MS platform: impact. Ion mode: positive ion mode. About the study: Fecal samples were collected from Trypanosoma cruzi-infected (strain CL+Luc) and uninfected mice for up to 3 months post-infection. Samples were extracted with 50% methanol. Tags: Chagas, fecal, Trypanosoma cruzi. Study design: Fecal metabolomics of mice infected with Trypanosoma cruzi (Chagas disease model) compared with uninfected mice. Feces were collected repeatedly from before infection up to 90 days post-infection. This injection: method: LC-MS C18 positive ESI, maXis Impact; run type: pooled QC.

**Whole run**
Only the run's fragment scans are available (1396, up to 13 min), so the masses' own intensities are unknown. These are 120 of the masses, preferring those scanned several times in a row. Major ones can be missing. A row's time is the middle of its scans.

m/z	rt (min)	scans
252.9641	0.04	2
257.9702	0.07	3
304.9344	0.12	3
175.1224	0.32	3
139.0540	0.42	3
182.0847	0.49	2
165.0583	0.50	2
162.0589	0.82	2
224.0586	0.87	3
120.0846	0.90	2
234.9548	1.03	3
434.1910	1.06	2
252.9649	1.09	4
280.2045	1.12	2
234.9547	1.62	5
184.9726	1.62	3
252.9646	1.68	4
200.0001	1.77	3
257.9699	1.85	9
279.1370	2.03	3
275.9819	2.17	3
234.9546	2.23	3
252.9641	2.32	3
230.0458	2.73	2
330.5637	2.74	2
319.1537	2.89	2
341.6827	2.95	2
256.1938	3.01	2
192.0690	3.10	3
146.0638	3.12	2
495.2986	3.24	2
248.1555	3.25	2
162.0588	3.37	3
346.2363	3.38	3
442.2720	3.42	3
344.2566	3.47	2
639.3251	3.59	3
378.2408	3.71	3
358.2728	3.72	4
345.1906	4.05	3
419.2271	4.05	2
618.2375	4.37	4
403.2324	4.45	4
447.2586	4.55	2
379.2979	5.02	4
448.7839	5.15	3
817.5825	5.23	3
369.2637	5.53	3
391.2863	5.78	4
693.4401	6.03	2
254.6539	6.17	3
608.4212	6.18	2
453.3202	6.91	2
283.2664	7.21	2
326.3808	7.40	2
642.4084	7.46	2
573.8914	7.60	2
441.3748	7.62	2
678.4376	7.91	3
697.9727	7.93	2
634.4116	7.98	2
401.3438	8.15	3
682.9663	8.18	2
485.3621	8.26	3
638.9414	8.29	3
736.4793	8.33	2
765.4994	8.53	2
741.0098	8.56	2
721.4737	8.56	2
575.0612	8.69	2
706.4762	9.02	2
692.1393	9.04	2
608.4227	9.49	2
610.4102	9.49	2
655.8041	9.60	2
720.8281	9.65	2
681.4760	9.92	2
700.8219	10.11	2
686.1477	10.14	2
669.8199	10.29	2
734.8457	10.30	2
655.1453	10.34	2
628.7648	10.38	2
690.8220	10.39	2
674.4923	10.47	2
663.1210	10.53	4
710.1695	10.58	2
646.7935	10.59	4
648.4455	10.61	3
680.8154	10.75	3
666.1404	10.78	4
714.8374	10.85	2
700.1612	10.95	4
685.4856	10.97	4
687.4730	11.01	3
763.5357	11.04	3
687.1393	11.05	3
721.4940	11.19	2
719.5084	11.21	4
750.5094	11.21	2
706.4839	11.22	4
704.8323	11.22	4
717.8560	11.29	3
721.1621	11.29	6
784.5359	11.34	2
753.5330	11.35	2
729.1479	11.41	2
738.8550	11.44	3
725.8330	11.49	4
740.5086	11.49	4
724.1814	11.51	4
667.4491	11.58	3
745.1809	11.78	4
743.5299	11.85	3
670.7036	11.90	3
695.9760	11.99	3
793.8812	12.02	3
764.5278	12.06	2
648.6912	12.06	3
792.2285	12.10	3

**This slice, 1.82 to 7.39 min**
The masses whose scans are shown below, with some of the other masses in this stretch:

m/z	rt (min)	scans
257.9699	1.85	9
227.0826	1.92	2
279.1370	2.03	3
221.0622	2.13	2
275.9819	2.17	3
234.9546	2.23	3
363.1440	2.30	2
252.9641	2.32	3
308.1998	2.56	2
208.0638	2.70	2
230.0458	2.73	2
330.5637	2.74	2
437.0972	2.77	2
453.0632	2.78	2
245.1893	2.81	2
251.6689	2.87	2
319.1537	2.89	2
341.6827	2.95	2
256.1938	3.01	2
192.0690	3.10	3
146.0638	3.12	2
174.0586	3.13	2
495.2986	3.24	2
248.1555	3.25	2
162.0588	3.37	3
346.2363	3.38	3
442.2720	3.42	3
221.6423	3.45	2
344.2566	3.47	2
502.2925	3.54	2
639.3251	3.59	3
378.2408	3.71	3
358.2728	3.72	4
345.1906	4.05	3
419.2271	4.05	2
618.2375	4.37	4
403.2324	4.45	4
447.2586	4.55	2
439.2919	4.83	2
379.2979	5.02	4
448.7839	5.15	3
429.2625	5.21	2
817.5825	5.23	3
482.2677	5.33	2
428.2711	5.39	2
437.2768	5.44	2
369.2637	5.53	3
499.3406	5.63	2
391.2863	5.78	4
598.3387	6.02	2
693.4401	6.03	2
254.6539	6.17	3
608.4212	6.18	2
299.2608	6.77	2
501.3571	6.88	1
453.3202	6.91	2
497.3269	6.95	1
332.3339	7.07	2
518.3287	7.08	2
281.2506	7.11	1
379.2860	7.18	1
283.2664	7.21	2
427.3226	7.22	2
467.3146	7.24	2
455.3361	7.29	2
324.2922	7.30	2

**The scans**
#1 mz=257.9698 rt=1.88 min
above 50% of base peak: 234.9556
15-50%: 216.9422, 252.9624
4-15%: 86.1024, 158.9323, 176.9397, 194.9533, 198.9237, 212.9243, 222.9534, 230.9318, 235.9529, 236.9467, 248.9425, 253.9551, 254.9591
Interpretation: Likely inorganic or metal-containing ion. (p = 0.80)

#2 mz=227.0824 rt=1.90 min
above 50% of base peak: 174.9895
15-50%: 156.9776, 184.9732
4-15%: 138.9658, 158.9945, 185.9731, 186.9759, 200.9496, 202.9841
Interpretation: Tentative composition C11H12N2NaO2+. Another ion of the same compound would help confirm this. Some main peaks are unassigned, so the spectrum may be mixed.

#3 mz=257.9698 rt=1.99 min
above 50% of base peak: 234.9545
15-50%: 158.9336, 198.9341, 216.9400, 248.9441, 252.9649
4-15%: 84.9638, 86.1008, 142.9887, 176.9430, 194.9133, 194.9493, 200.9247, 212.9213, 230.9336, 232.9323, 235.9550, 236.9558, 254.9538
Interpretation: Likely inorganic or metal-containing ion. (p = 0.80)

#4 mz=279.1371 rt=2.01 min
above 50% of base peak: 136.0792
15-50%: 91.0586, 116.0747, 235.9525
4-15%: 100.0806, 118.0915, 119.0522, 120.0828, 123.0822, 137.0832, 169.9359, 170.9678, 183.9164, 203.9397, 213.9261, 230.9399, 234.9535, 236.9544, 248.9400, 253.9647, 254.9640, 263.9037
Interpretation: Tentative composition C14H19N2O4+. A better scan would help confirm this. Some main peaks are unassigned, so the spectrum may be mixed.

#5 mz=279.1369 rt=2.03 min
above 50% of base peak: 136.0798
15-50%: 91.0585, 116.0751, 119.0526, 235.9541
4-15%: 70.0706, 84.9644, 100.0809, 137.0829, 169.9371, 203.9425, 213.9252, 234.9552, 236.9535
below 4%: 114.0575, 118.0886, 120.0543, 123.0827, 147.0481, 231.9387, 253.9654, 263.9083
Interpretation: Tentative composition C14H19N2O4+. A better scan would help confirm this. Some main peaks are unassigned, so the spectrum may be mixed.

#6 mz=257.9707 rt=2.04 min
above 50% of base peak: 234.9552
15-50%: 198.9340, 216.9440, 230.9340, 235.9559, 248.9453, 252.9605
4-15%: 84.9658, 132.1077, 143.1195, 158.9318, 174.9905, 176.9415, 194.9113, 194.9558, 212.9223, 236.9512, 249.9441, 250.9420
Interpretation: Likely inorganic or metal-containing ion. (p = 0.80)

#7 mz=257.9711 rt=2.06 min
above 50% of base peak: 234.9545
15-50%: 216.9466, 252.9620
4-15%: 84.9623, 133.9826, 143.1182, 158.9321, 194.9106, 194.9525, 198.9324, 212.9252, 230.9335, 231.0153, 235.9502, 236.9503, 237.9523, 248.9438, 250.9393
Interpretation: Likely inorganic or metal-containing ion. (p = 0.80)

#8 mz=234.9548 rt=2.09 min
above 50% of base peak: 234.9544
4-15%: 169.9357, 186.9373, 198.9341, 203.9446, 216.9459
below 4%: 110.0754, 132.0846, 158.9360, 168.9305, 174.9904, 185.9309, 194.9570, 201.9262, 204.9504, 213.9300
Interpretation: Likely inorganic or metal-containing ion. (p = 0.80)

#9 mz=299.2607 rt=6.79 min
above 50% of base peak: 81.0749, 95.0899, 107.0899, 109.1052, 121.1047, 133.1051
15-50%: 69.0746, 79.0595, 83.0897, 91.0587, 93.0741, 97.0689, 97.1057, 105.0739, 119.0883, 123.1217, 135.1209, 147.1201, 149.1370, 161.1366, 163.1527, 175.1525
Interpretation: Tentative composition C18H35O3+. A better scan would help confirm this. Some main peaks are unassigned, so the spectrum may be mixed.

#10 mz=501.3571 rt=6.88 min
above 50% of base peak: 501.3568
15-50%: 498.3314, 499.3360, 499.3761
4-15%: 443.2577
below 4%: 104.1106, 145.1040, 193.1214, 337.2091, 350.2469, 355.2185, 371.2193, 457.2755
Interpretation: The ion is C29H50NaO5+. Another ion of the same compound would help confirm this.

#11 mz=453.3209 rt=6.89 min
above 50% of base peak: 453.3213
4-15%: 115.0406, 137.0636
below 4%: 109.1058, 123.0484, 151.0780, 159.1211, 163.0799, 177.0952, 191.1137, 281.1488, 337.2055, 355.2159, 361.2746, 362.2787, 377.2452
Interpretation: The ion is C24H46NaO6+. A better scan would help confirm this.

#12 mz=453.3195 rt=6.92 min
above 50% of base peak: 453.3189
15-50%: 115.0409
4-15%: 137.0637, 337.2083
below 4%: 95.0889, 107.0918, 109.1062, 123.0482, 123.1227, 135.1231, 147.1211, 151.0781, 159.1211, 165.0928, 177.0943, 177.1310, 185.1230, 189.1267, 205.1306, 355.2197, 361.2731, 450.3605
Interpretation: The ion is C24H46NaO6+. A better scan would help confirm this.

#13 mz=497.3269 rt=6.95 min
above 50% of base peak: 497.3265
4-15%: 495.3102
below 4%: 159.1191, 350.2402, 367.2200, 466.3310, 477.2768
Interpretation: Tentative composition C29H46NaO5+. A better scan would help confirm this.

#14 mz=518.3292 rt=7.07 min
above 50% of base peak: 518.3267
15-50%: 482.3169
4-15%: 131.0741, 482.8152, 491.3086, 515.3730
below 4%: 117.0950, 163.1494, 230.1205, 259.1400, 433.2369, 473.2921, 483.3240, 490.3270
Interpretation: Tentative composition C26H49NO7P+. A better scan would help confirm this.

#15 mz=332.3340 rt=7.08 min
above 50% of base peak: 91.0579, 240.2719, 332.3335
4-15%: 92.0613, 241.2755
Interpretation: [M]+ of C23H42N; probably Benzyl-dimethyl-tetradecylammonium, CCCCCCCCCCCCCC[N+](C)(C)Cc1ccccc1 or a near isomer. A better scan would help confirm this. (p = 0.86).
Annotated peaks: 240.2719 C16H34N+ (C7H8 lost) | 332.3335 C23H42N+ (precursor)

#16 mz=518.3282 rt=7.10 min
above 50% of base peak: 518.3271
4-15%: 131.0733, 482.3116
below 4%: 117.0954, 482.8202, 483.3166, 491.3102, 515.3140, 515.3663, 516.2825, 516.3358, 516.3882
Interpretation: Tentative composition C26H49NO7P+. A better scan would help confirm this.

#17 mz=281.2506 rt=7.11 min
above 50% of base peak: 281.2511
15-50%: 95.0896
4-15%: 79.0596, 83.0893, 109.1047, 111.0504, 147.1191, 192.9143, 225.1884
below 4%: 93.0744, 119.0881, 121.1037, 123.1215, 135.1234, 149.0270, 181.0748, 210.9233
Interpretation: Tentative composition C18H33O2+.

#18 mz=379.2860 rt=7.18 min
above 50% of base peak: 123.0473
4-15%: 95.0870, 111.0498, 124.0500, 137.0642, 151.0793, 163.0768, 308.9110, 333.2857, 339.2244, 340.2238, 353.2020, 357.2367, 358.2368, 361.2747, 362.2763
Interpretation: Tentative composition C23H39O4+. A better scan would help confirm this. Some main peaks are unassigned, so the spectrum may be mixed.

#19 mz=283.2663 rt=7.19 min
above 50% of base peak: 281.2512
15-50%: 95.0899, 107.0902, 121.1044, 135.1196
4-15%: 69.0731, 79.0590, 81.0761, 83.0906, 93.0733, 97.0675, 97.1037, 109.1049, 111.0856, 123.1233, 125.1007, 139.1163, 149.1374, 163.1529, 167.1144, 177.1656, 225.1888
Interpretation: Tentative composition C18H35O2+. Some main peaks are unassigned, so the spectrum may be mixed.

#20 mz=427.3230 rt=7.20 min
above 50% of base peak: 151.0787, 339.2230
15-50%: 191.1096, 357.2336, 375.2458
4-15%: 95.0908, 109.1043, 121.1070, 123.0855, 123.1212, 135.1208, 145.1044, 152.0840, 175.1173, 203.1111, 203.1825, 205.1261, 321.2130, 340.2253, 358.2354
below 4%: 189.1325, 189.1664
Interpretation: Tentative composition C28H43O3+. Some main peaks are unassigned, so the spectrum may be mixed.

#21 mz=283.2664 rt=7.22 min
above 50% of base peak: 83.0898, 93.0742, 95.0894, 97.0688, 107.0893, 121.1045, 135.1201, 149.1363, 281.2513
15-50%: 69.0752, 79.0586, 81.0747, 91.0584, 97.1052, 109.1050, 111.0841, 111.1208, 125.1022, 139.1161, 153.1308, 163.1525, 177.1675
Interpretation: Tentative composition C18H35O2+. A better scan would help confirm this. Some main peaks are unassigned, so the spectrum may be mixed.

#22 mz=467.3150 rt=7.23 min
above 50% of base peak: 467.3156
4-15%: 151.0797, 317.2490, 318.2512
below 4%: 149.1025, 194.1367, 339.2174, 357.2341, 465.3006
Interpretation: Tentative composition C28H44NaO4+. A better scan would help confirm this.

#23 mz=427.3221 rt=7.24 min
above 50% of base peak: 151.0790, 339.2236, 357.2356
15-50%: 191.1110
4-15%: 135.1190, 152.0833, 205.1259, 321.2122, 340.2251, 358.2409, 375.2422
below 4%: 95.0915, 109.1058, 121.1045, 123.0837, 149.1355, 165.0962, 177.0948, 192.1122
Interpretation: Ion C28H43O3+, likely [M+H]+ of C28H42O3; structure open. Some main peaks are unassigned, so the spectrum may be mixed.

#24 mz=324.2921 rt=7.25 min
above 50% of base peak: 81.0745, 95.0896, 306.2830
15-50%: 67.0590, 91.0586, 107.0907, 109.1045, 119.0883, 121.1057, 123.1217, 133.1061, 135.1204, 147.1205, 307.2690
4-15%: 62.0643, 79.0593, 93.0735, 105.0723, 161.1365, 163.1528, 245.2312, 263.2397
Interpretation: Tentative composition C20H38NO2+. A better scan would help confirm this. Some main peaks are unassigned, so the spectrum may be mixed.

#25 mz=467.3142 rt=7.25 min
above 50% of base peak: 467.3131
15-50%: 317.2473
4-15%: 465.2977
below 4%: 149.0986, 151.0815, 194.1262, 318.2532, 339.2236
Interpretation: Tentative composition C28H44NaO4+. A better scan would help confirm this. (p = 0.79)

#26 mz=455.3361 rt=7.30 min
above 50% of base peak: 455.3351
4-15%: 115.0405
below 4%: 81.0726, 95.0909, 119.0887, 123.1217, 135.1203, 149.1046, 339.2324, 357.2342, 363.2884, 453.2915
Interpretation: Ion C24H48NaO6+, likely [M+Na]+ of C24H48O6; structure open. A better scan would help confirm this. (p = 0.82).
Annotated peaks: 115.0405 C5H7O3+ | 455.3351 C24H48NaO6+ (precursor)

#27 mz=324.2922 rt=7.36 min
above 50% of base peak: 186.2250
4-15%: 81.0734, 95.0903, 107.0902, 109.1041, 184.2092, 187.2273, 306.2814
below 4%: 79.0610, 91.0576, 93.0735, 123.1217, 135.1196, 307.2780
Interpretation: The ion is C20H38NO2+. Some main peaks are unassigned, so the spectrum may be mixed.

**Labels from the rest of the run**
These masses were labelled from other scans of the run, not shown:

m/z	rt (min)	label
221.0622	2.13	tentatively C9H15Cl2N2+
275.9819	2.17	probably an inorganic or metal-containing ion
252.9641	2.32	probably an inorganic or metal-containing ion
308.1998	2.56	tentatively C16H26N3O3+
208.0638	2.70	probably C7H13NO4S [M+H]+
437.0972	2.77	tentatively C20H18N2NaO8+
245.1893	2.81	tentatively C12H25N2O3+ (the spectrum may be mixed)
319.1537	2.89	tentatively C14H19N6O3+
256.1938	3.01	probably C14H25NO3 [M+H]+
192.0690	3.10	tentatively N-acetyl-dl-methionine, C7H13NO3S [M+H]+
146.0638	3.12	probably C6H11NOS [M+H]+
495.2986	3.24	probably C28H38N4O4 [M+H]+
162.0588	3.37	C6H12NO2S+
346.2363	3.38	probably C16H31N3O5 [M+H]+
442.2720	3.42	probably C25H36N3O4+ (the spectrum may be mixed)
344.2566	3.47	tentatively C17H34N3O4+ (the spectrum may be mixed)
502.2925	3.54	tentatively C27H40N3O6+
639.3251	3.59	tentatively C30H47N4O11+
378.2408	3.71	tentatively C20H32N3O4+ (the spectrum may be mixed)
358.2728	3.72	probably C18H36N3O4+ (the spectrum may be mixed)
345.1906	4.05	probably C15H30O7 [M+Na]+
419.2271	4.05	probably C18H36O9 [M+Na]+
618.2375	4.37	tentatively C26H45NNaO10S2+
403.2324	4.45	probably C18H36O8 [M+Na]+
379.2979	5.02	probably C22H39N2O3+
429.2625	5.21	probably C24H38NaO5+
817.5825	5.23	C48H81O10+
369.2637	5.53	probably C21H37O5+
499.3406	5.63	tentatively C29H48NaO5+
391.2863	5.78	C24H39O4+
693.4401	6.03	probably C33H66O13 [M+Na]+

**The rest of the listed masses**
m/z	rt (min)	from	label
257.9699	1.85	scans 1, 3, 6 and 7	probably an inorganic or metal-containing ion
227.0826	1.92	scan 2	tentatively C11H12N2NaO2+ (the spectrum may be mixed)
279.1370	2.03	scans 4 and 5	tentatively C14H19N2O4+ (the spectrum may be mixed)
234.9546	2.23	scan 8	probably an inorganic or metal-containing ion
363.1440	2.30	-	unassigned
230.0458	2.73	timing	probably [M+Na]+ of the molecule that gives 208.0638 (C7H13NO4S)
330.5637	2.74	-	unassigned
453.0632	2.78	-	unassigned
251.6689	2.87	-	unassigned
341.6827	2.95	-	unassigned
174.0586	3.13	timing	probably [M+H-H2O]+ of the molecule that gives 192.0690 (tentatively N-acetyl-dl-methionine)
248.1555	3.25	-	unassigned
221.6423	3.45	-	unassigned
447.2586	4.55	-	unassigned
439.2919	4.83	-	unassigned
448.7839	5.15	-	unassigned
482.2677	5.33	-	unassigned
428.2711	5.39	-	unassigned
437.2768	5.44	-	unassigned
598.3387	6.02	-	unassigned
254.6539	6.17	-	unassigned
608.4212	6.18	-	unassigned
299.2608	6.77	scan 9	tentatively C18H35O3+ (the spectrum may be mixed)
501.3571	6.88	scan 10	probably C29H50NaO5+
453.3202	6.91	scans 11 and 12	probably C24H46NaO6+
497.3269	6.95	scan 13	tentatively C29H46NaO5+
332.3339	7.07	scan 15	likely Benzyl-dimethyl-tetradecylammonium or an isomer, C23H42N [M]+, usually a lab contaminant
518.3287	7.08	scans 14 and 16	tentatively C26H49NO7P+, in a PEG-type series, so probably a contaminant
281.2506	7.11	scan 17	tentatively C18H33O2+
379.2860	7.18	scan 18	tentatively C23H39O4+ (the spectrum may be mixed)
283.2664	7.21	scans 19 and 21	tentatively C18H35O2+ (the spectrum may be mixed)
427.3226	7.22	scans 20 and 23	probably C28H42O3 [M+H]+ (the spectrum may be mixed)
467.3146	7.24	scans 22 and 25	tentatively C28H44NaO4+
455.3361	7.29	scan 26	probably C24H48O6 [M+Na]+
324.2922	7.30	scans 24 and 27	tentatively C20H38NO2+ (the spectrum may be mixed)

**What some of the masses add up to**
- At 2.70 min, 2 masses probably come from one molecule, C7H13NO4S: 208.0638 [M+H]+ and 230.0458 [M+Na]+.
- At 3.10 min, 2 masses probably come from one molecule, tentatively N-acetyl-dl-methionine (C7H13NO3S): 192.0690 [M+H]+ and 174.0586 [M+H-H2O]+.